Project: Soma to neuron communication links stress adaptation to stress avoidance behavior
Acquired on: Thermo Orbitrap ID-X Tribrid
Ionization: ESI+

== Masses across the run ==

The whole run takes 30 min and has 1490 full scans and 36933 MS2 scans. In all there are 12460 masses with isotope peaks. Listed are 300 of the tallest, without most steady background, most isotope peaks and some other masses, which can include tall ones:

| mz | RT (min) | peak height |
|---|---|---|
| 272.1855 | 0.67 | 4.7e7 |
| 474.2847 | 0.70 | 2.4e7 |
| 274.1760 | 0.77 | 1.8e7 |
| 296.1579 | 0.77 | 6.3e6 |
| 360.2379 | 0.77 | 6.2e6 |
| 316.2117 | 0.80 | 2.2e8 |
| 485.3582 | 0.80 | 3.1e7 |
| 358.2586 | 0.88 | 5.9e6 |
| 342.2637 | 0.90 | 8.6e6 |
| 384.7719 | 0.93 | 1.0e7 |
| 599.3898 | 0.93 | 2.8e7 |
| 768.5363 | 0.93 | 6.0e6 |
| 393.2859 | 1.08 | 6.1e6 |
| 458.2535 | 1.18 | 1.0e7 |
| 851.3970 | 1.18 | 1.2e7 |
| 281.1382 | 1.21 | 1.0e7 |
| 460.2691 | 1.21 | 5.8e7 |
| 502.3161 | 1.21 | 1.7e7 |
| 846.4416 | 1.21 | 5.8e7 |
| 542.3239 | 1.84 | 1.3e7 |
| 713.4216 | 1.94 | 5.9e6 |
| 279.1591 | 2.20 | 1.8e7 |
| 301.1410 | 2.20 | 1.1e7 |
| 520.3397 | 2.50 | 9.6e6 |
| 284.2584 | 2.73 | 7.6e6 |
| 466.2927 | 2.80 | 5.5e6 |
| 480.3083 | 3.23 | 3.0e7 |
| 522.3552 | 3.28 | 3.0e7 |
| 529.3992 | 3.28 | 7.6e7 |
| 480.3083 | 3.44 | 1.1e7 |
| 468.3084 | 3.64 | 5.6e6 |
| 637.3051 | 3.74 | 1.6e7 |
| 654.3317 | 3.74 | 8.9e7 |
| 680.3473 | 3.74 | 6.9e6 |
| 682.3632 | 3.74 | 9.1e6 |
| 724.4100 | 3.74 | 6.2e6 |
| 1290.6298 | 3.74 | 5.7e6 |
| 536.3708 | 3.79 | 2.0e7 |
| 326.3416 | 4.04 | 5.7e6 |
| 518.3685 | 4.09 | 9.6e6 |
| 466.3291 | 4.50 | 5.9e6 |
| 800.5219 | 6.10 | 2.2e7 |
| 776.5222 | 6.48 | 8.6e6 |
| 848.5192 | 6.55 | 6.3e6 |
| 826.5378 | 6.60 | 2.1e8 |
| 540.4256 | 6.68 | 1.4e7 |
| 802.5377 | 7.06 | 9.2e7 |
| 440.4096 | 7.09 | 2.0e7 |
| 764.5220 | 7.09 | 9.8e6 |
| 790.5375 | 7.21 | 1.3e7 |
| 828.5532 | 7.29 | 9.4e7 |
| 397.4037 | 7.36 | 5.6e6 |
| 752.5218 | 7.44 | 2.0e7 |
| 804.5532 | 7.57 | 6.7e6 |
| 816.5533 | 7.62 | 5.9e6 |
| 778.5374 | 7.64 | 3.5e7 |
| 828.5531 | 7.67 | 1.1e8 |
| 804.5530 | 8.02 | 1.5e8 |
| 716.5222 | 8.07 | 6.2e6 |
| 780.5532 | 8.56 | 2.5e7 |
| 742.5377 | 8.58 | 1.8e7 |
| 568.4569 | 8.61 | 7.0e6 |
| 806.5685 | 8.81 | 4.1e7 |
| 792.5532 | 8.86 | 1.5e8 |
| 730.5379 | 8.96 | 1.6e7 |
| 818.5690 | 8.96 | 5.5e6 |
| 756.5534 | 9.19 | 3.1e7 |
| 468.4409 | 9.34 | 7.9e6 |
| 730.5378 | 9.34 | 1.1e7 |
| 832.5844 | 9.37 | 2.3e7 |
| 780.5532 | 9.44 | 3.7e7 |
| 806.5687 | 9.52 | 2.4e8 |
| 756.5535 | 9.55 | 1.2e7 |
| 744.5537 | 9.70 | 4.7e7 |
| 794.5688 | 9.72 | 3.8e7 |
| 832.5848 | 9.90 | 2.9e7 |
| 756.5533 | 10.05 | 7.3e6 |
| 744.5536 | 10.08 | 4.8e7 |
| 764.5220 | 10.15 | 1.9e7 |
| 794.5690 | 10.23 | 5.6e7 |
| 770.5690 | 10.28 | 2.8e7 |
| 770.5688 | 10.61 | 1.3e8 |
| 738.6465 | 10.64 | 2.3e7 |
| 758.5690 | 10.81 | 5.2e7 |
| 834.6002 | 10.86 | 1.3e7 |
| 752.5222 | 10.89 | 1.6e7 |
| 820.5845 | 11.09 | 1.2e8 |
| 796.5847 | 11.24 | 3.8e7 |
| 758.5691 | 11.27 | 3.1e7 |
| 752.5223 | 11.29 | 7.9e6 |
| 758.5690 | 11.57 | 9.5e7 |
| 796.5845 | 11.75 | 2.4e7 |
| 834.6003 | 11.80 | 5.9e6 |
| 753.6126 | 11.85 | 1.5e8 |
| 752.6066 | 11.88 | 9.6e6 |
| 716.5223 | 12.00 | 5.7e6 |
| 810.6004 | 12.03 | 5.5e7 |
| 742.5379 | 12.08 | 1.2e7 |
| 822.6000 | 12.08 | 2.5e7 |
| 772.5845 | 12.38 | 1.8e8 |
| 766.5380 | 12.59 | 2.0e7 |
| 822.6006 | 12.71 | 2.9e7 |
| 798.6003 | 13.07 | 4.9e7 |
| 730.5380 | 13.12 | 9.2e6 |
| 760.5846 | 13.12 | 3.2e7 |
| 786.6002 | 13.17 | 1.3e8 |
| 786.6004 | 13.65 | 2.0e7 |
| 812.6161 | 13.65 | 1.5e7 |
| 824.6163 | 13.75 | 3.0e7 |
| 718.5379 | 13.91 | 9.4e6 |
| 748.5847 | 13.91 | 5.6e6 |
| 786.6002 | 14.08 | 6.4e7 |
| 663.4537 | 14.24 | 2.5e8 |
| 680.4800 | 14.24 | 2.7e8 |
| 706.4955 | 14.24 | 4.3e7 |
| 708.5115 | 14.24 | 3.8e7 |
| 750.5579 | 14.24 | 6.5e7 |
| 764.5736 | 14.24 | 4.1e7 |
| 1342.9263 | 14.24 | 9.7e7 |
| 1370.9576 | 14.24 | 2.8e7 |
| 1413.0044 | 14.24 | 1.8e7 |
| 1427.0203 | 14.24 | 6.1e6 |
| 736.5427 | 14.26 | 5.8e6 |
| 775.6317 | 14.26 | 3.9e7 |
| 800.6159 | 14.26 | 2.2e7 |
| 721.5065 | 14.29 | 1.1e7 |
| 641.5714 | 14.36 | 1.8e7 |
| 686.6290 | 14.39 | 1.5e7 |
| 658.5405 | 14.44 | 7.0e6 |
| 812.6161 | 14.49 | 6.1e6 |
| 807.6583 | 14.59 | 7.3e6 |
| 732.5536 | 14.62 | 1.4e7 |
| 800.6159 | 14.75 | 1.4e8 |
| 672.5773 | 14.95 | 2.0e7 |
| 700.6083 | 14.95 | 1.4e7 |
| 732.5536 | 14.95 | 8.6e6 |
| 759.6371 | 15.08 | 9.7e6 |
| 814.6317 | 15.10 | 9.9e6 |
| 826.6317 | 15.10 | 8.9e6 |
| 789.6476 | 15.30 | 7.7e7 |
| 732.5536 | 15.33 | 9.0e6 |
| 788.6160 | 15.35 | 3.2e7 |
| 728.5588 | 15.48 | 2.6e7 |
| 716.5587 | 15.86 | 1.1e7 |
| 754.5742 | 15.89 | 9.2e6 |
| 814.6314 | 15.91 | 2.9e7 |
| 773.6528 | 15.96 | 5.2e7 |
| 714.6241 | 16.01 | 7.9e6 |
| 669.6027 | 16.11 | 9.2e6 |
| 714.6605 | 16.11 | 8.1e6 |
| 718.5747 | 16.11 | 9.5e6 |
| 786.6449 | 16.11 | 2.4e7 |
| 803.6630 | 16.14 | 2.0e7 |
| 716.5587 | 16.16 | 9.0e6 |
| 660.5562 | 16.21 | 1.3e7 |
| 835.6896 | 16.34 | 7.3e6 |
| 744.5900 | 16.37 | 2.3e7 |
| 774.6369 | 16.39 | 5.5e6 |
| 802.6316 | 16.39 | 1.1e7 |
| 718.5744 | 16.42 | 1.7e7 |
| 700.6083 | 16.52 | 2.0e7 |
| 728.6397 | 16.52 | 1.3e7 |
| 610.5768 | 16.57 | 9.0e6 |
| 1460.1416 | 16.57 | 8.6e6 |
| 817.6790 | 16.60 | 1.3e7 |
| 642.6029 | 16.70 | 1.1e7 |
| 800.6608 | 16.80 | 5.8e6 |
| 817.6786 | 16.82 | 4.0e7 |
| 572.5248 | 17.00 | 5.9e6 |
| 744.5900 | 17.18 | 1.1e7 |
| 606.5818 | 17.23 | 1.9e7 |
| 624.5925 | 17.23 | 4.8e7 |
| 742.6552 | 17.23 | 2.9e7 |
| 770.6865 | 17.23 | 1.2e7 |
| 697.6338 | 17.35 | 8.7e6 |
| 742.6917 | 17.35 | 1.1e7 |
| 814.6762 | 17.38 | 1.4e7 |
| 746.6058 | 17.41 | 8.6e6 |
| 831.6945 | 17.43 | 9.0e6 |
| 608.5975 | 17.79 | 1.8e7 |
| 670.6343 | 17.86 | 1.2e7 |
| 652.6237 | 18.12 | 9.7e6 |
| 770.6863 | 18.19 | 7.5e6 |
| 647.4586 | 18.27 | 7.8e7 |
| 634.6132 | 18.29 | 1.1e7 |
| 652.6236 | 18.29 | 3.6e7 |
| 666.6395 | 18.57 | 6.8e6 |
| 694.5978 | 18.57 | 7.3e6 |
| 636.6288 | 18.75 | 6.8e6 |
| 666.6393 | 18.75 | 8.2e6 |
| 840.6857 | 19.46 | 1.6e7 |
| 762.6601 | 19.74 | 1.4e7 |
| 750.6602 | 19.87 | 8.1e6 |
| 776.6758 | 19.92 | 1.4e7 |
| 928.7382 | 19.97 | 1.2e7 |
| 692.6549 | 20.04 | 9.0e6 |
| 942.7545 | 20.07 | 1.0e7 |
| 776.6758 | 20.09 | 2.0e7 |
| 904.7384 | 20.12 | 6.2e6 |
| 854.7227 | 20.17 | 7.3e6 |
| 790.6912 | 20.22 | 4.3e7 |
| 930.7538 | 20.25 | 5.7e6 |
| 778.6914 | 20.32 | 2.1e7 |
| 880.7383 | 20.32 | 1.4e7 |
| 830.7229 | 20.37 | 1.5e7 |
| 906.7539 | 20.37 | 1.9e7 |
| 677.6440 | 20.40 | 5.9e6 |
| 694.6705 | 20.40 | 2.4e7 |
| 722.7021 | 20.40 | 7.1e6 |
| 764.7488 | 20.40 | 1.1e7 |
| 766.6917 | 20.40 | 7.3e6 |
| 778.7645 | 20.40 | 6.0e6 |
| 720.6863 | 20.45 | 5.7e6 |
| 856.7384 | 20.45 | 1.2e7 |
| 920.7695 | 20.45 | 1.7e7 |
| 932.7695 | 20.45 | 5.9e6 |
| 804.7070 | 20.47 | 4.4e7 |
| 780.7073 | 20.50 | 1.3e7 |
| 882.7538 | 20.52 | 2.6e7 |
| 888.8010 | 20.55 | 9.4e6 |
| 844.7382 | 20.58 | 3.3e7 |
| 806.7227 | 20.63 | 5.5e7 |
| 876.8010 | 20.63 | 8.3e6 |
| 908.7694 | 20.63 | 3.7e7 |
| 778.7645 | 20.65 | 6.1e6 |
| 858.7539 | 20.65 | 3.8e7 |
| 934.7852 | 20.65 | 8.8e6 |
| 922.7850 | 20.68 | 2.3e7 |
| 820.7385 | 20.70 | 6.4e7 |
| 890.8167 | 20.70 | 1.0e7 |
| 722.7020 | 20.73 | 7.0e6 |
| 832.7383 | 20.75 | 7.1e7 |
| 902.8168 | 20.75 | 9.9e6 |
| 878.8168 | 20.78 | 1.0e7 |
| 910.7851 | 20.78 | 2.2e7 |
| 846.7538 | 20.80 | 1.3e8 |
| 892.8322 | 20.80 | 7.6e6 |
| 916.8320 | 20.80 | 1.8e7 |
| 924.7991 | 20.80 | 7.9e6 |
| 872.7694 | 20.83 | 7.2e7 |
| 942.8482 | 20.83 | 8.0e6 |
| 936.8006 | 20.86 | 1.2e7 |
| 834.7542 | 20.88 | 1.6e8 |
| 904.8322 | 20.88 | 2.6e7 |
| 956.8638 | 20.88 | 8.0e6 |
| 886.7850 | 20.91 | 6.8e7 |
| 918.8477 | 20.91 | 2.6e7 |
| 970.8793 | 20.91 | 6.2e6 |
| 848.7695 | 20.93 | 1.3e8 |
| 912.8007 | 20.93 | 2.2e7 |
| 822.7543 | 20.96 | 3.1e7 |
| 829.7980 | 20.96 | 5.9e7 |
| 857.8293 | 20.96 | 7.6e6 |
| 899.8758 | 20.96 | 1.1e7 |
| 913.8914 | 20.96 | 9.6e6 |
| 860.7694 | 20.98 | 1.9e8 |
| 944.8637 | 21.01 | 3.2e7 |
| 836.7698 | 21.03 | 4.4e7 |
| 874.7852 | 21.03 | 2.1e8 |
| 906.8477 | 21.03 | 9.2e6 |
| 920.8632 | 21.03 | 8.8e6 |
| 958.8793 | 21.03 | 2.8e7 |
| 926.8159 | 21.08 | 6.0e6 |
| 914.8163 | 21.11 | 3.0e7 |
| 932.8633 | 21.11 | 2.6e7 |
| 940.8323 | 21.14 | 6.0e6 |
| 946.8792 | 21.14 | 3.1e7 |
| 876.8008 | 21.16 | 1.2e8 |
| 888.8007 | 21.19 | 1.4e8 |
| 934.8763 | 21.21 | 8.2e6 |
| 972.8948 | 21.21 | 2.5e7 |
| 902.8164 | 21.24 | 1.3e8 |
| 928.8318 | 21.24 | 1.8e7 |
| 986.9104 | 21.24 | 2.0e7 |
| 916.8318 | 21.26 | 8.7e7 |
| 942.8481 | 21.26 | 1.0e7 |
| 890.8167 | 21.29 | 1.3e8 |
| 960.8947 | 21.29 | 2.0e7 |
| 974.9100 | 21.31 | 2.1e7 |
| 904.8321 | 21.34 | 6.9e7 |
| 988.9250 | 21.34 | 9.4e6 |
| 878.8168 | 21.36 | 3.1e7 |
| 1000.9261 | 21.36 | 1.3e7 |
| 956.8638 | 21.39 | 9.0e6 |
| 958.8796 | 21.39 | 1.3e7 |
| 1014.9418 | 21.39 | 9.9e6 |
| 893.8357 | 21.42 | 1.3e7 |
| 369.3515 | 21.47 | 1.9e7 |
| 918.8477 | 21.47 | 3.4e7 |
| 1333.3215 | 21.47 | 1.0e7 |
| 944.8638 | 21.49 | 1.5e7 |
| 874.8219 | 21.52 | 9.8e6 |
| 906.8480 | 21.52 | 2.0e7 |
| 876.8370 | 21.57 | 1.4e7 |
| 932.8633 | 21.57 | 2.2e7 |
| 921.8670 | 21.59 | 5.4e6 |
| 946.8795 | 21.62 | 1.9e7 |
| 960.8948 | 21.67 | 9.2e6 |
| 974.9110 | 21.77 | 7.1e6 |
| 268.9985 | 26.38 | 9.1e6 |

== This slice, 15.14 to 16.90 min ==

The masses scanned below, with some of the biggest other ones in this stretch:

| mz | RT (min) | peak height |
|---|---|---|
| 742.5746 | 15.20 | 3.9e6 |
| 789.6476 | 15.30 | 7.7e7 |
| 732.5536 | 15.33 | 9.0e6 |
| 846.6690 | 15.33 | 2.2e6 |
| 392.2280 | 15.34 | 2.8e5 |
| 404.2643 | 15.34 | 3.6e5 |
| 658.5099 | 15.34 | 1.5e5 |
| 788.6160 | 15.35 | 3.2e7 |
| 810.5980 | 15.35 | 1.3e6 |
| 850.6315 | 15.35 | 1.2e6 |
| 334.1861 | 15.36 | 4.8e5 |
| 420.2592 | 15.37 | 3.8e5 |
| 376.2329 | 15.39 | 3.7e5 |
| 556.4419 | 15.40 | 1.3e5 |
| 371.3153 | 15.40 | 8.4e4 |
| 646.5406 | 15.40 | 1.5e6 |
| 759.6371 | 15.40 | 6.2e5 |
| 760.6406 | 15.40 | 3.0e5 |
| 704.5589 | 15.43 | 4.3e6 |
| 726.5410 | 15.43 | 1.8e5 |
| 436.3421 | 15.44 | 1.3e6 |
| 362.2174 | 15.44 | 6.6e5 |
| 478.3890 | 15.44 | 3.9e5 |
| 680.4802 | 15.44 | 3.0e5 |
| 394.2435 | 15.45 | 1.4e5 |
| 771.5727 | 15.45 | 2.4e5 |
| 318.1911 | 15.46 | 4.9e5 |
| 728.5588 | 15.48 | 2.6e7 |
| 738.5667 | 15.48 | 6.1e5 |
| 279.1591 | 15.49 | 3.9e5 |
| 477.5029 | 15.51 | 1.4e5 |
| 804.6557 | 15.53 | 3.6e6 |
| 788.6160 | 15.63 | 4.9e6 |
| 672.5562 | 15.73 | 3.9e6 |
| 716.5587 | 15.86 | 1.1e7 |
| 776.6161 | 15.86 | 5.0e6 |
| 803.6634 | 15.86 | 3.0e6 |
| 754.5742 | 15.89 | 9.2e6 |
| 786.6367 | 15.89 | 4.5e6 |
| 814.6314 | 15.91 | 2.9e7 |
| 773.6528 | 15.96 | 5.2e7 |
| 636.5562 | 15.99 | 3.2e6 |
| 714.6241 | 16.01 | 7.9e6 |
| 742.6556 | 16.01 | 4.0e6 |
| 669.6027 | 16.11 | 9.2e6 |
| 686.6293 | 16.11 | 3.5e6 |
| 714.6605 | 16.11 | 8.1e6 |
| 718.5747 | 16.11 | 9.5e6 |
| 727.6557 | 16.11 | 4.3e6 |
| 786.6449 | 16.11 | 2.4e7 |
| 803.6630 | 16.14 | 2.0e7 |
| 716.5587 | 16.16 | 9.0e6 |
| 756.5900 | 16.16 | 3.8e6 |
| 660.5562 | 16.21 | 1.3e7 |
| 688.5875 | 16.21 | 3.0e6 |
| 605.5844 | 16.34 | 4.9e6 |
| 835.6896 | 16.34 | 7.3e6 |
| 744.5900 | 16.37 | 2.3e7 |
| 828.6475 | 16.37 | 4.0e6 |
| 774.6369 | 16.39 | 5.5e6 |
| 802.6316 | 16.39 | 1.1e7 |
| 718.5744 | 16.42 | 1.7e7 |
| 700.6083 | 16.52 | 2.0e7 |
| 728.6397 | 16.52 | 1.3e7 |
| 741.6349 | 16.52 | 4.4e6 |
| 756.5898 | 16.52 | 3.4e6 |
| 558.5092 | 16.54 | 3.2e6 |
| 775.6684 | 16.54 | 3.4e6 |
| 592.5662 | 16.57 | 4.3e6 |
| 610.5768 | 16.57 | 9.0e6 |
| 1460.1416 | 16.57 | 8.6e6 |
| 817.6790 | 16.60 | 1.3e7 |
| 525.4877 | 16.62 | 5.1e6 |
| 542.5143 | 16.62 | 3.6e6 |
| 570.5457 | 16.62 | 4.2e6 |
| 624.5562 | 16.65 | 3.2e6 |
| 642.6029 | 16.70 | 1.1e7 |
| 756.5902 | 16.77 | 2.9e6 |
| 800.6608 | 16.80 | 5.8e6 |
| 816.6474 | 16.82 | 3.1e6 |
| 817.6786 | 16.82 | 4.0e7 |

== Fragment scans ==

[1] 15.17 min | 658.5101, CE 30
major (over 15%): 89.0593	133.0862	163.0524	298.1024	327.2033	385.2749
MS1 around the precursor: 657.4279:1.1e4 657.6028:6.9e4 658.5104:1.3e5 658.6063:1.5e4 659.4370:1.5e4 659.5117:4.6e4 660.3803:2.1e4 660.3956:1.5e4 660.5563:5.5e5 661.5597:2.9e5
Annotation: Ion formula probably C33H72NO11+.
Peak assignments:
  327.2033: C17H29NO5+•
  133.0862: C6H13O3+
  89.0593: C4H9O2+

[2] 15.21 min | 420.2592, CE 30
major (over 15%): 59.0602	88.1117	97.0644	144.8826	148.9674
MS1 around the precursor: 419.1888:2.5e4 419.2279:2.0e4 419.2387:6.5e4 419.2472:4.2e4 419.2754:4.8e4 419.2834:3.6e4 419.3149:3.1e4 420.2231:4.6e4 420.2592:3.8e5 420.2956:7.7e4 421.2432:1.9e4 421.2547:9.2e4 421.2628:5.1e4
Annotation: Ion formula probably C20H38NO8+. This scan alone may not settle the call. Some main peaks are unassigned, so the spectrum may be mixed.

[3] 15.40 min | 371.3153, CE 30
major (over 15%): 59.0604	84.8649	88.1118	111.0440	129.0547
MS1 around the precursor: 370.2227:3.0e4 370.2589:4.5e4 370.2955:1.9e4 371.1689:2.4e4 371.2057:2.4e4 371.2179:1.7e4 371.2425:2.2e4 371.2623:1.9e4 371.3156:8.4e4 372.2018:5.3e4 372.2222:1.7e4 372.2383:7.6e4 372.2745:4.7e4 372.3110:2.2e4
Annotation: Ion formula probably C22H43O4+. This spectrum alone may not be enough to confirm it. The spectrum may be mixed.
Chance of each structure for C22H42O4 [M+H]+:
  Dioctyl adipate, CCCCCCCCOC(=O)CCCCC(=O)OCCCCCCCC, p=0.23
  Di(2-ethylhexyl) adipate, CCCCC(CC)COC(=O)CCCCC(=O)OCC(CC)CCCC, p=0.17
  something else, p=0.60
Peak assignments:
  129.0547: C6H9O3+
  111.0440: C6H7O2+

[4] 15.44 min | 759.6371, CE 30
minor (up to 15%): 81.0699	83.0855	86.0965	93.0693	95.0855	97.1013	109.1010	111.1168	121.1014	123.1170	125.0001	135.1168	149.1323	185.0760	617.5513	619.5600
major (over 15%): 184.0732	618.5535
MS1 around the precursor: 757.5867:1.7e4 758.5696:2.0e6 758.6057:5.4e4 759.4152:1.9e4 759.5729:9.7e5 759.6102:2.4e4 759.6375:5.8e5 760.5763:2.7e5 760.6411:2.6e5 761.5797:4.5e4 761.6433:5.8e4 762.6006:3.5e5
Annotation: Probably SM 38:1;O2, C43H87N2O6P, as [M+H]+. The spectrum may be mixed.
Peak assignments:
  184.0732: C5H15NO4P+
  109.1010: C8H13+
  95.0855: C7H11+

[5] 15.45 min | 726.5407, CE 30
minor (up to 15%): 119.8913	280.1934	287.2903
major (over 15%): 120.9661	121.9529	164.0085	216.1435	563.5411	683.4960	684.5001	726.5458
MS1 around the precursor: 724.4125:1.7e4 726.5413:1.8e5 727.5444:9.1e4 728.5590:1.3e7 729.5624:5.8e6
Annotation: [M+Na]+ of PE O-34:1, C39H78NO7P.
Peak assignments:
  726.5458: C39H78NNaO7P+ (precursor)
  683.4960: C37H73NaO7P+ (C2H5N lost)
  164.0085: C2H8NNaO4P+

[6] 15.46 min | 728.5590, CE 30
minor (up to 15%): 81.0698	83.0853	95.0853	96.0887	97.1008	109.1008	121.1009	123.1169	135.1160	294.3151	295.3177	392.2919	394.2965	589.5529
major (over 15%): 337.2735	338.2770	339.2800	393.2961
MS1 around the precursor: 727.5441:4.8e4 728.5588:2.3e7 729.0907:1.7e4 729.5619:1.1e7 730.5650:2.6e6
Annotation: Composition C41H79NO7P+; not identified further.
Peak assignments:
  589.5529: C39H73O3+ (C2H6NO4P lost)
  392.2919: C20H43NO4P+
  337.2735: C21H37O3+
  294.3151: C20H40N+
  135.1160: C10H15+
  123.1169: C9H15+
  121.1009: C9H13+
  109.1008: C8H13+
  97.1008: C7H13+
  95.0853: C7H11+
  83.0853: C6H11+
  81.0698: C6H9+

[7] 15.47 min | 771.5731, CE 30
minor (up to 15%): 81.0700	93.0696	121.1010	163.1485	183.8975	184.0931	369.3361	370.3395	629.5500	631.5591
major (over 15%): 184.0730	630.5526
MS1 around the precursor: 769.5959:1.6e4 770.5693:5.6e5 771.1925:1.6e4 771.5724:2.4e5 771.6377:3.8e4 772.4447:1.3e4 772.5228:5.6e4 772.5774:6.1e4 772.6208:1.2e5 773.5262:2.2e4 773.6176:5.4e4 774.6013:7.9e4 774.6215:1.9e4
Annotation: Composition C43H81NO8P+; not identified further. What was isolated is the M+1 isotope of that ion.

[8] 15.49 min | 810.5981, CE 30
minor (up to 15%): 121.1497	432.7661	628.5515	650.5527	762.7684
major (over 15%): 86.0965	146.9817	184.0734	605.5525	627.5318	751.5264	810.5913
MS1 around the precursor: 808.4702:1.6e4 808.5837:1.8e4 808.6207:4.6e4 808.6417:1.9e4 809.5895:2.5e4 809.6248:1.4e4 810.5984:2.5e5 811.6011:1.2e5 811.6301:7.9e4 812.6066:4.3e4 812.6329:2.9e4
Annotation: Composition C44H86NNaO8P+; not identified further. This scan alone may not settle the call.
Peak assignments:
  810.5913: C44H86NNaO8P+ (precursor)
  605.5525: C42H71NO+•
  146.9817: C2H5NaO4P+
  86.0965: C5H12N+

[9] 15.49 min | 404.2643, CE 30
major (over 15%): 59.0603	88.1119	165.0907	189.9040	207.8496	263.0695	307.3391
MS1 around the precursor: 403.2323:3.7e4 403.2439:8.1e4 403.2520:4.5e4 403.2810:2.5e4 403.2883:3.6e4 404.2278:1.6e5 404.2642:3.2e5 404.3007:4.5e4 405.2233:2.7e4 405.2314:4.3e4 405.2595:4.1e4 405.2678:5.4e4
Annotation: Ion formula probably C20H38NO7+. This ion alone may not settle the call. Some main peaks are unassigned, so the spectrum may be mixed.

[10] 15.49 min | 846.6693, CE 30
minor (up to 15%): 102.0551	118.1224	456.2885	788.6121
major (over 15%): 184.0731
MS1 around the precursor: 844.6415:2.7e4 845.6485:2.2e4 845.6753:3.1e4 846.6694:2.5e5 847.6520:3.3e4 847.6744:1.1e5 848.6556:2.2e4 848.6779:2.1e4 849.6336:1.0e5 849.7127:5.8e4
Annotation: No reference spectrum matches. No formula scored well. By mass alone: 118.1224 C6H16NO+, 102.0551 C4H8NO2+.

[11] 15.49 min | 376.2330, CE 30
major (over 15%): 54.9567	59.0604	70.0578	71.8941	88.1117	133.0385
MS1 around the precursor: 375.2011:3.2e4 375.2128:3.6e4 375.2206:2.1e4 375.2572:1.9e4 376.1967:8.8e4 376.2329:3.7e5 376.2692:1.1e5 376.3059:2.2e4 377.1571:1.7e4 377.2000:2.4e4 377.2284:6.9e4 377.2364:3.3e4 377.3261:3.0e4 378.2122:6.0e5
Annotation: Ion formula probably C18H34NO7+. This scan alone may not settle the call. Some main peaks are unassigned, so the spectrum may be mixed.

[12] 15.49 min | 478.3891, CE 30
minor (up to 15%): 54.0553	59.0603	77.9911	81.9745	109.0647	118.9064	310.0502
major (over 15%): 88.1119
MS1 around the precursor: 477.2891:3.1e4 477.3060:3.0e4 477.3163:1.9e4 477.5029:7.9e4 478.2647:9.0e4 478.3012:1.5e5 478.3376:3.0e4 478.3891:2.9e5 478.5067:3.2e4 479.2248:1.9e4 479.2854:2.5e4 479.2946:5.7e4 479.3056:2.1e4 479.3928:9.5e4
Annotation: Ion formula probably C29H52NO4+. The spectrum may be mixed.
Peak assignments:
  109.0647: C7H9O+
  88.1119: C5H14N+

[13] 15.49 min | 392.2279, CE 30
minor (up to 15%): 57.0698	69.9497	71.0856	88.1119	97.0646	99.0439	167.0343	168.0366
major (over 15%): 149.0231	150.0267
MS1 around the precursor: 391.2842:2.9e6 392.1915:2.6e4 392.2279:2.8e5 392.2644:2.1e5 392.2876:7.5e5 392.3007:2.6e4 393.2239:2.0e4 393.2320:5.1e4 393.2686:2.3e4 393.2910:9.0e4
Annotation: Ion formula probably C18H34NO8+. This spectrum alone may not be enough to confirm it. The spectrum may be mixed.
Peak assignments:
  167.0343: C8H7O4+
  149.0231: C8H5O3+
  99.0439: C5H7O2+
  97.0646: C6H9O+
  71.0856: C5H11+
  57.0698: C4H9+

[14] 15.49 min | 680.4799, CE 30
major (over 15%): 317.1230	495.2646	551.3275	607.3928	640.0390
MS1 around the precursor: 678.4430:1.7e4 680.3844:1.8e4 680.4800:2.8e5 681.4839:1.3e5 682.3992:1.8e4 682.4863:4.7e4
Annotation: [M+NH4]+ of C42H63O4P; a weak lead is Tris(2,4-di-tert-butylphenyl)phosphate, CC(C)(C)c1ccc(OP(=O)(Oc2ccc(C(C)(C)C)cc2C(C)(C)C)Oc2ccc(C(C)(C)C)cc2C(C)(C)C)c(C(C)(C)C)c1 or something close to it. This scan alone may not settle the call.
Chance of each structure for C42H63O4P [M+NH4]+:
  Tris(2,4-di-tert-butylphenyl)phosphate, CC(C)(C)c1ccc(OP(=O)(Oc2ccc(C(C)(C)C)cc2C(C)(C)C)Oc2ccc(C(C)(C)C)cc2C(C)(C)C)c(C(C)(C)C)c1, p=0.25
  something else, p=0.75
Peak assignments:
  551.3275: C34H48O4P+ (C8H19N lost)
  495.2646: C30H40O4P+ (C12H27N lost)

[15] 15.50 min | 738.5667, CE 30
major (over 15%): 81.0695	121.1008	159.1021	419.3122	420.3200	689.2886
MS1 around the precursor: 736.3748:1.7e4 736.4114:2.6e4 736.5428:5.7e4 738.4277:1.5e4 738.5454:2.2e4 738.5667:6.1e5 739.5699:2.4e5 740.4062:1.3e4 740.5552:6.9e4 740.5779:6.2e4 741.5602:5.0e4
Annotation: Ion formula probably C46H76NO6+.
Peak assignments:
  159.1021: C8H15O3+
  121.1008: C9H13+
  81.0695: C6H9+

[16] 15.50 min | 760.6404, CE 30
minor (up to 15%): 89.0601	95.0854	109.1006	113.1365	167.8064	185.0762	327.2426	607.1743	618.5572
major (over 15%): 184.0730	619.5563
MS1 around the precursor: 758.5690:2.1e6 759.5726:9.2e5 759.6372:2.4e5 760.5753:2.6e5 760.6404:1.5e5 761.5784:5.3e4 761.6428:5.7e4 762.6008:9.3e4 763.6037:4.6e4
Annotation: [M+H]+ of SM 38:1;O2, C43H87N2O6P. What was isolated is the M+1 isotope of that ion. The spectrum may be mixed.

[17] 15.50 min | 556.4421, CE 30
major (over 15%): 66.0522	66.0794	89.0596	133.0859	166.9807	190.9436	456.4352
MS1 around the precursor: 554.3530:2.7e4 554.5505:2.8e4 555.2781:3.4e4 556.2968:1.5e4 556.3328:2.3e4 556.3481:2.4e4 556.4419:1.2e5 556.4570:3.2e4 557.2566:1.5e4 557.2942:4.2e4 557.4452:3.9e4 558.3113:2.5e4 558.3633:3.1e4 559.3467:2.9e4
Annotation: Likely formula C28H58O9 ([M+NH4]+, ion C28H62NO9+).
Chance of each structure for C28H58O9 [M+NH4]+:
  Octaethylene glycol monododecyl ether, CCCCCCCCCCCCOCCOCCOCCOCCOCCOCCOCCOCCO, p=0.46
  CCCCCCCOCCOCCOCCOCCOCCOCCOCCOCCOCCCCC, p=0.06
  CCCCCCOCCOCCOCCOCCOCCOCCOCCOCCOCCCCCC, p=0.06
  something else, p=0.42
Peak assignments:
  133.0859: C6H13O3+
  89.0596: C4H9O2+

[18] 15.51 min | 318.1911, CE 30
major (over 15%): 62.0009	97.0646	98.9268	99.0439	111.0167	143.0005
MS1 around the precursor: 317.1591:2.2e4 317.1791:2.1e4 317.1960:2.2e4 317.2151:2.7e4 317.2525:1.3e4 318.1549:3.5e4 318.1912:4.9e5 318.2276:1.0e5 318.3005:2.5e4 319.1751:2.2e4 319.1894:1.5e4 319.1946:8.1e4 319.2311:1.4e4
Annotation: Ion formula probably C15H28NO6+. This scan alone may not settle the call.
Peak assignments:
  99.0439: C5H7O2+
  97.0646: C6H9O+

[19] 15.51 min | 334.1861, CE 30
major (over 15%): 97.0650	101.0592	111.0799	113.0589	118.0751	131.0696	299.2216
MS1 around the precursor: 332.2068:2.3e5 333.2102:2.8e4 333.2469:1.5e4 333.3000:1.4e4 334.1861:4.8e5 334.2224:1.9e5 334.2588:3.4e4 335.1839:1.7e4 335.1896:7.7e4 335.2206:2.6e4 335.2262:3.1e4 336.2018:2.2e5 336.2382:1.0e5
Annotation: Likely formula C15H24O7 ([M+NH4]+, ion C15H28NO7+).
Peak assignments:
  131.0696: C6H11O3+
  113.0589: C6H9O2+
  111.0799: C7H11O+
  101.0592: C5H9O2+
  97.0650: C6H9O+

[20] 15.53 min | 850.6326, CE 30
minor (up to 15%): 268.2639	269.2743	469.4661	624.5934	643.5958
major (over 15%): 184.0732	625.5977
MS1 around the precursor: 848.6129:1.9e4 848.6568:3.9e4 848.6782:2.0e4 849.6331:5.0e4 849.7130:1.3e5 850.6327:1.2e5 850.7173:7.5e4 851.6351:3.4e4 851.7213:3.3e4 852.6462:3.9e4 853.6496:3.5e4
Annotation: Ion formula probably C49H89NO8P+.
Peak assignments:
  268.2639: C17H34NO+
  184.0732: C5H15NO4P+

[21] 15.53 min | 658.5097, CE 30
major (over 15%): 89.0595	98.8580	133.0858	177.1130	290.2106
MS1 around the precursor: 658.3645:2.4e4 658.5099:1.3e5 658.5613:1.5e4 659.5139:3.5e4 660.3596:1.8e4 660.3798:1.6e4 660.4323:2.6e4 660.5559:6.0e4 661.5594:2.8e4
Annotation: Likely formula C33H68O11 ([M+NH4]+, ion C33H72NO11+).
Chance of each structure for C33H68O11 [M+NH4]+:
  C13-Alcohol-10-ethoxylate, CCCCCCCCCCCCCOCCOCCOCCOCCOCCOCCOCCOCCOCCOCCO, p=0.18
  something else, p=0.82
Peak assignments:
  290.2106: C18H28NO2+
  133.0858: C6H13O3+
  89.0595: C4H9O2+

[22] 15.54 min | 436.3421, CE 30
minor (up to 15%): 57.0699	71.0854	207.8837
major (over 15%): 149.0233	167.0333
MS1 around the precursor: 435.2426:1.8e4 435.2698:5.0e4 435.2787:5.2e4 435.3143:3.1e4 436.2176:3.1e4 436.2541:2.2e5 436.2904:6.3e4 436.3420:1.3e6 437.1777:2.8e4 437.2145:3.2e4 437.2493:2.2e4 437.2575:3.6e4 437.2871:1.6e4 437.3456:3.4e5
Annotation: Likely formula C26H42O4 ([M+NH4]+, ion C26H46NO4+). Class: Benzene and substituted derivatives.
Chance of each structure for C26H42O4 [M+NH4]+:
  Dinonyl phthalate, CCCCCCCCCOC(=O)c1ccccc1C(=O)OCCCCCCCCC, p=0.11
  Octyl decyl phthalate, CCCCCCCCCCOC(=O)c1ccccc1C(=O)OCCCCCCCC, p=0.05
  1-O-heptyl 2-O-undecyl benzene-1,2-dicarboxylate, CCCCCCCCCCCOC(=O)c1ccccc1C(=O)OCCCCCCC, p=0.04
  bis(2-ethylheptyl) benzene-1,2-dicarboxylate, CCCCCC(CC)COC(=O)c1ccccc1C(=O)OCC(CC)CCCCC, p=0.03
  something else, p=0.77
Peak assignments:
  167.0333: C8H7O4+
  149.0233: C8H5O3+
  71.0854: C5H11+
  57.0699: C4H9+

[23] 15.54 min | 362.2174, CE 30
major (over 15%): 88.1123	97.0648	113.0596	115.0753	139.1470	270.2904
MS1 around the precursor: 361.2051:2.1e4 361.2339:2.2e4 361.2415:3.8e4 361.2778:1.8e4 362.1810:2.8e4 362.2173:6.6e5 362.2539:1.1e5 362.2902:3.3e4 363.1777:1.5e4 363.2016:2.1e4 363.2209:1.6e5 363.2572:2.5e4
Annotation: Ion formula probably C17H32NO7+. This scan alone may not settle the call.
Peak assignments:
  139.1470: C10H19+
  115.0753: C6H11O2+
  113.0596: C6H9O2+
  97.0648: C6H9O+
  88.1123: C5H14N+

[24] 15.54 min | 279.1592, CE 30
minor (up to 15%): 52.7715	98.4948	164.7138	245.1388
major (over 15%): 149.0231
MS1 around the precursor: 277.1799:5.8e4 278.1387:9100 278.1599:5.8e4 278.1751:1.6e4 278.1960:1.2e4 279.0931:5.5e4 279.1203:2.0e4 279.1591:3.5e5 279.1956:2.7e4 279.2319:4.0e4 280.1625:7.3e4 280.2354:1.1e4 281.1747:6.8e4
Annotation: [M+H]+ of C16H22O4; a weak lead is Dibutyl phthalate, CCCCOC(=O)c1ccccc1C(=O)OCCCC or something close to it. This scan alone may not settle the call.
Chance of each structure for C16H22O4 [M+H]+:
  Dibutyl phthalate, CCCCOC(=O)c1ccccc1C(=O)OCCCC, p=0.29
  Diisobutyl phthalate, CC(C)COC(=O)c1ccccc1C(=O)OCC(C)C, p=0.09
  Octyl hydrogen phthalate, CCCCCCCCOC(=O)c1ccccc1C(=O)O, p=0.06
  something else, p=0.56
Peak assignments:
  149.0231: C8H5O3+ (C8H18O lost)

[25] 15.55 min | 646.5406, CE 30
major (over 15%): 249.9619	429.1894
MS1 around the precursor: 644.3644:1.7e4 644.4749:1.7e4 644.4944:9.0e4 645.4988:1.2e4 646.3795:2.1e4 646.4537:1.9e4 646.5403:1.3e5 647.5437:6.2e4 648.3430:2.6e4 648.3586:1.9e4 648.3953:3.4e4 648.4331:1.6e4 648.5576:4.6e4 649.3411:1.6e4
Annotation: Ion formula probably C40H72NO5+. This scan alone may not settle the call. Some main peaks are unassigned, so the spectrum may be mixed.

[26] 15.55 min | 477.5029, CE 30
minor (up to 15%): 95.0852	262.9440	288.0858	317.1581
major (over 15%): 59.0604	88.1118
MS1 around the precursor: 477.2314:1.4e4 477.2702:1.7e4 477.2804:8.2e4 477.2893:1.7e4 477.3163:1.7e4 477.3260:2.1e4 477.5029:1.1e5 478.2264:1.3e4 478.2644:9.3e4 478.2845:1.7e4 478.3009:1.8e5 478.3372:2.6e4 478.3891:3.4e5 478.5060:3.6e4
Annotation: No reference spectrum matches. No formula scored well. By mass alone: 95.0852 C7H11+, 88.1118 C5H14N+, 59.0604 C2H7N2+. The spectrum may be mixed.

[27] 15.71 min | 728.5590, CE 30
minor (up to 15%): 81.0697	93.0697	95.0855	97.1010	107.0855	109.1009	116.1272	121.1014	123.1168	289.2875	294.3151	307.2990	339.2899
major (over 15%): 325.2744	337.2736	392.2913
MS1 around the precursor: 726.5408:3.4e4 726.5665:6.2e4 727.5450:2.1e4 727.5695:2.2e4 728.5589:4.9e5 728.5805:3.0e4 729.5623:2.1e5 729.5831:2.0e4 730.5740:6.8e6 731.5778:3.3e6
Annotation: Composition C41H79NO7P+; not identified further.
Peak assignments:
  392.2913: C20H43NO4P+
  337.2736: C21H37O3+
  307.2990: C21H39O+
  294.3151: C20H40N+
  289.2875: C21H37+
  123.1168: C9H15+
  121.1014: C9H13+
  109.1009: C8H13+
  107.0855: C8H11+
  97.1010: C7H13+
  95.0855: C7H11+
  93.0697: C7H9+
  81.0697: C6H9+

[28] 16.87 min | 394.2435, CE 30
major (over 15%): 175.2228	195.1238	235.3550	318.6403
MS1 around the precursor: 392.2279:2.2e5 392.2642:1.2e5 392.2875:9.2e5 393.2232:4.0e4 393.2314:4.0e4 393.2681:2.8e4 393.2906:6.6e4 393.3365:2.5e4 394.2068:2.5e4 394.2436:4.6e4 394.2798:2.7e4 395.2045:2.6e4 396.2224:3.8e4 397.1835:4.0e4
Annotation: Ion formula probably C18H36NO8+. This ion alone may not settle the call. Some main peaks are unassigned, so the spectrum may be mixed. The spectrum may be mixed.

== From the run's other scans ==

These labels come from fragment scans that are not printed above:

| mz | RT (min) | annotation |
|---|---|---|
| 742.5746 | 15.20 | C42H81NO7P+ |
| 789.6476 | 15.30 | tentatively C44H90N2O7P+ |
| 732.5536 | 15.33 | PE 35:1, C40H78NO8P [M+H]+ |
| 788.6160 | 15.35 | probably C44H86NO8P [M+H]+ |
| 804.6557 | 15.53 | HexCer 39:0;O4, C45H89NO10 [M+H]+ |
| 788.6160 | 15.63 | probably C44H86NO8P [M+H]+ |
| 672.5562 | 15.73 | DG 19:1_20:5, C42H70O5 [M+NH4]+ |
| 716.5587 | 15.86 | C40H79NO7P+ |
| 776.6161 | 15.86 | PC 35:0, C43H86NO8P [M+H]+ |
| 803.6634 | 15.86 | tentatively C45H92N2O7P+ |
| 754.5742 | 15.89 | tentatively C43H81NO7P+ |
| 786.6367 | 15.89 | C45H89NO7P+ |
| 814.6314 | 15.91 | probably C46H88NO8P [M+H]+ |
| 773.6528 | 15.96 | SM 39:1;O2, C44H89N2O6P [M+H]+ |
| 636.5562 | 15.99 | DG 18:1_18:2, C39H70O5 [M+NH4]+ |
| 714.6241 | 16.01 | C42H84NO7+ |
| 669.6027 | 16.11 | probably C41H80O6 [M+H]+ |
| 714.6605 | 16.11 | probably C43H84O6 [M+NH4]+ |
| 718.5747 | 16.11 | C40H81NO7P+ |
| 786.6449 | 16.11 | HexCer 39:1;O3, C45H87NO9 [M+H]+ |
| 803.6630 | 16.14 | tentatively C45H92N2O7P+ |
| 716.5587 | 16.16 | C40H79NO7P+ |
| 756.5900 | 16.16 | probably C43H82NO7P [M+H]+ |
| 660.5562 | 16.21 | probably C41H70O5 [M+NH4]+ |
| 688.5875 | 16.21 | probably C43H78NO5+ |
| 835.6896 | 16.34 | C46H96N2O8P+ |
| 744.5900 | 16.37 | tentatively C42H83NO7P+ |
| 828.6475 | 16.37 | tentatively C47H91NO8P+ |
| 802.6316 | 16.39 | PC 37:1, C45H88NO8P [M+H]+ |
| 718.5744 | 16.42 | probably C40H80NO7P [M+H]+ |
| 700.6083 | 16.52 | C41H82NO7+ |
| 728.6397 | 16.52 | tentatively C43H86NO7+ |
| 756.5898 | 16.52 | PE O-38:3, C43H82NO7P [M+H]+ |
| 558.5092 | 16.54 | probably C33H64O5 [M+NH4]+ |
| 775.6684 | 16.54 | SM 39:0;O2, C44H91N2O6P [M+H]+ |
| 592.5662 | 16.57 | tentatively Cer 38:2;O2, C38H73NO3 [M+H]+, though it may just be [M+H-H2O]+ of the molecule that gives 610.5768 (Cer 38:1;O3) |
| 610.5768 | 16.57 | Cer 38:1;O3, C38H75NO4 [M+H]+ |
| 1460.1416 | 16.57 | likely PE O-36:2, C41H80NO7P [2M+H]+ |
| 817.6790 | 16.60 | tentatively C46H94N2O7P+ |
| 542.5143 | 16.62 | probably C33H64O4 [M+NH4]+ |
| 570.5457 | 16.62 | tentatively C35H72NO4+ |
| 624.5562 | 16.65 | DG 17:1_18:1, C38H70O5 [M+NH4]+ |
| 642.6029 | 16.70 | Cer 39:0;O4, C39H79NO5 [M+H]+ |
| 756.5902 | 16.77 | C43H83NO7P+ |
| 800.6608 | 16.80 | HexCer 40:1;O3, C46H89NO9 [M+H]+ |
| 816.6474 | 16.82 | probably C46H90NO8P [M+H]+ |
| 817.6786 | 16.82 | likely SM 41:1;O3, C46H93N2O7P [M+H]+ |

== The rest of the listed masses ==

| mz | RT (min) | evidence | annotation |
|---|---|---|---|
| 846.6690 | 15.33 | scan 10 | not assigned |
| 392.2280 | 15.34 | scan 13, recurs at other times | tentatively C18H34NO8+ (the spectrum may be mixed) (perhaps background, or a peak's tail) |
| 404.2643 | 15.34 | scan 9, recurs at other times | tentatively C20H38NO7+ (the spectrum may be mixed) (perhaps background, or a peak's tail) |
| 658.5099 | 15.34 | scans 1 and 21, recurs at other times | probably C33H68O11 [M+NH4]+ (perhaps background, or a peak's tail) |
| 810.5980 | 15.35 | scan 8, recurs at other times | probably C44H86NNaO8P+ (perhaps background, or a peak's tail) |
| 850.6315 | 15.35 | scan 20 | tentatively C49H89NO8P+ |
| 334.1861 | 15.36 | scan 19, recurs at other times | probably C15H24O7 [M+NH4]+ (perhaps background, or a peak's tail) |
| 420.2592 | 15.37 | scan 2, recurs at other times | tentatively C20H38NO8+ (the spectrum may be mixed) (perhaps background, or a peak's tail) |
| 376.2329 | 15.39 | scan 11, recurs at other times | tentatively C18H34NO7+ (the spectrum may be mixed) (perhaps background, or a peak's tail) |
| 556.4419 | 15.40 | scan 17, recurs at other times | probably C28H58O9 [M+NH4]+ (perhaps background, or a peak's tail) |
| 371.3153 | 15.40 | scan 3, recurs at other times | tentatively C22H43O4+ (the spectrum may be mixed) (perhaps background, or a peak's tail) |
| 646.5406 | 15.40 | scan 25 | tentatively C40H72NO5+ (the spectrum may be mixed) |
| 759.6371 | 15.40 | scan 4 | likely SM 38:1;O2, C43H87N2O6P [M+H]+ (the spectrum may be mixed) |
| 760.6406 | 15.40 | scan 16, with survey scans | probably an isotope peak of 759.6371 |
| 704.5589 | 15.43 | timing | probably [M+H]+ of the molecule that gives 726.5410 (PE O-34:1) |
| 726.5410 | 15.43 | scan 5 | PE O-34:1, C39H78NO7P [M+Na]+ |
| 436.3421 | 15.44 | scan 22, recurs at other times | probably C26H42O4 [M+NH4]+ (perhaps background, or a peak's tail) |
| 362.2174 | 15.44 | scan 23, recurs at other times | tentatively C17H32NO7+ (perhaps background, or a peak's tail) |
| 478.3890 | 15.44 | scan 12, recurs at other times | tentatively C29H52NO4+ (the spectrum may be mixed) (perhaps background, or a peak's tail) |
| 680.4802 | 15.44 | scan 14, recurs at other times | tentatively Tris(2,4-di-tert-butylphenyl)phosphate or an isomer, C42H63O4P [M+NH4]+, usually a lab contaminant (perhaps background, or a peak's tail) |
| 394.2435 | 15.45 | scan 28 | tentatively C18H36NO8+ (the spectrum may be mixed) |
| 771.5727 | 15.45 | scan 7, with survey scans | probably an isotope peak of 770.5695 |
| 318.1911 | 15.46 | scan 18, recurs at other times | tentatively C15H28NO6+ (perhaps background, or a peak's tail) |
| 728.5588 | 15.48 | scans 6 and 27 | C41H79NO7P+ |
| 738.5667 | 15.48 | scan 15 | tentatively C46H76NO6+ |
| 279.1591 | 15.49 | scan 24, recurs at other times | tentatively Dibutyl phthalate or an isomer, C16H22O4 [M+H]+, usually a lab contaminant (perhaps background, or a peak's tail) |
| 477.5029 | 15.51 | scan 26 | not assigned |
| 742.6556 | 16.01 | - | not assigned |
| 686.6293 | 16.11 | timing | probably [M+NH4]+ of the molecule that gives 669.6027 (C41H80O6) |
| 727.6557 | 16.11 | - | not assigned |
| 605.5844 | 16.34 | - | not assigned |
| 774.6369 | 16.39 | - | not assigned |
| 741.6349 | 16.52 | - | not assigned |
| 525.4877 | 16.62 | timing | probably [M+H]+ of the molecule that gives 542.5143 (C33H64O4) |

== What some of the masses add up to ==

- At 15.43 min, 2 masses probably come from one molecule, PE O-34:1 (C39H78NO7P): 726.5410 [M+Na]+ and 704.5589 [M+H]+.
- At 16.11 min, 2 masses probably come from one molecule, C41H80O6: 669.6027 [M+H]+ and 686.6293 [M+NH4]+.
- At 16.62 min, 2 masses probably come from one molecule, C33H64O4: 542.5143 [M+NH4]+ and 525.4877 [M+H]+.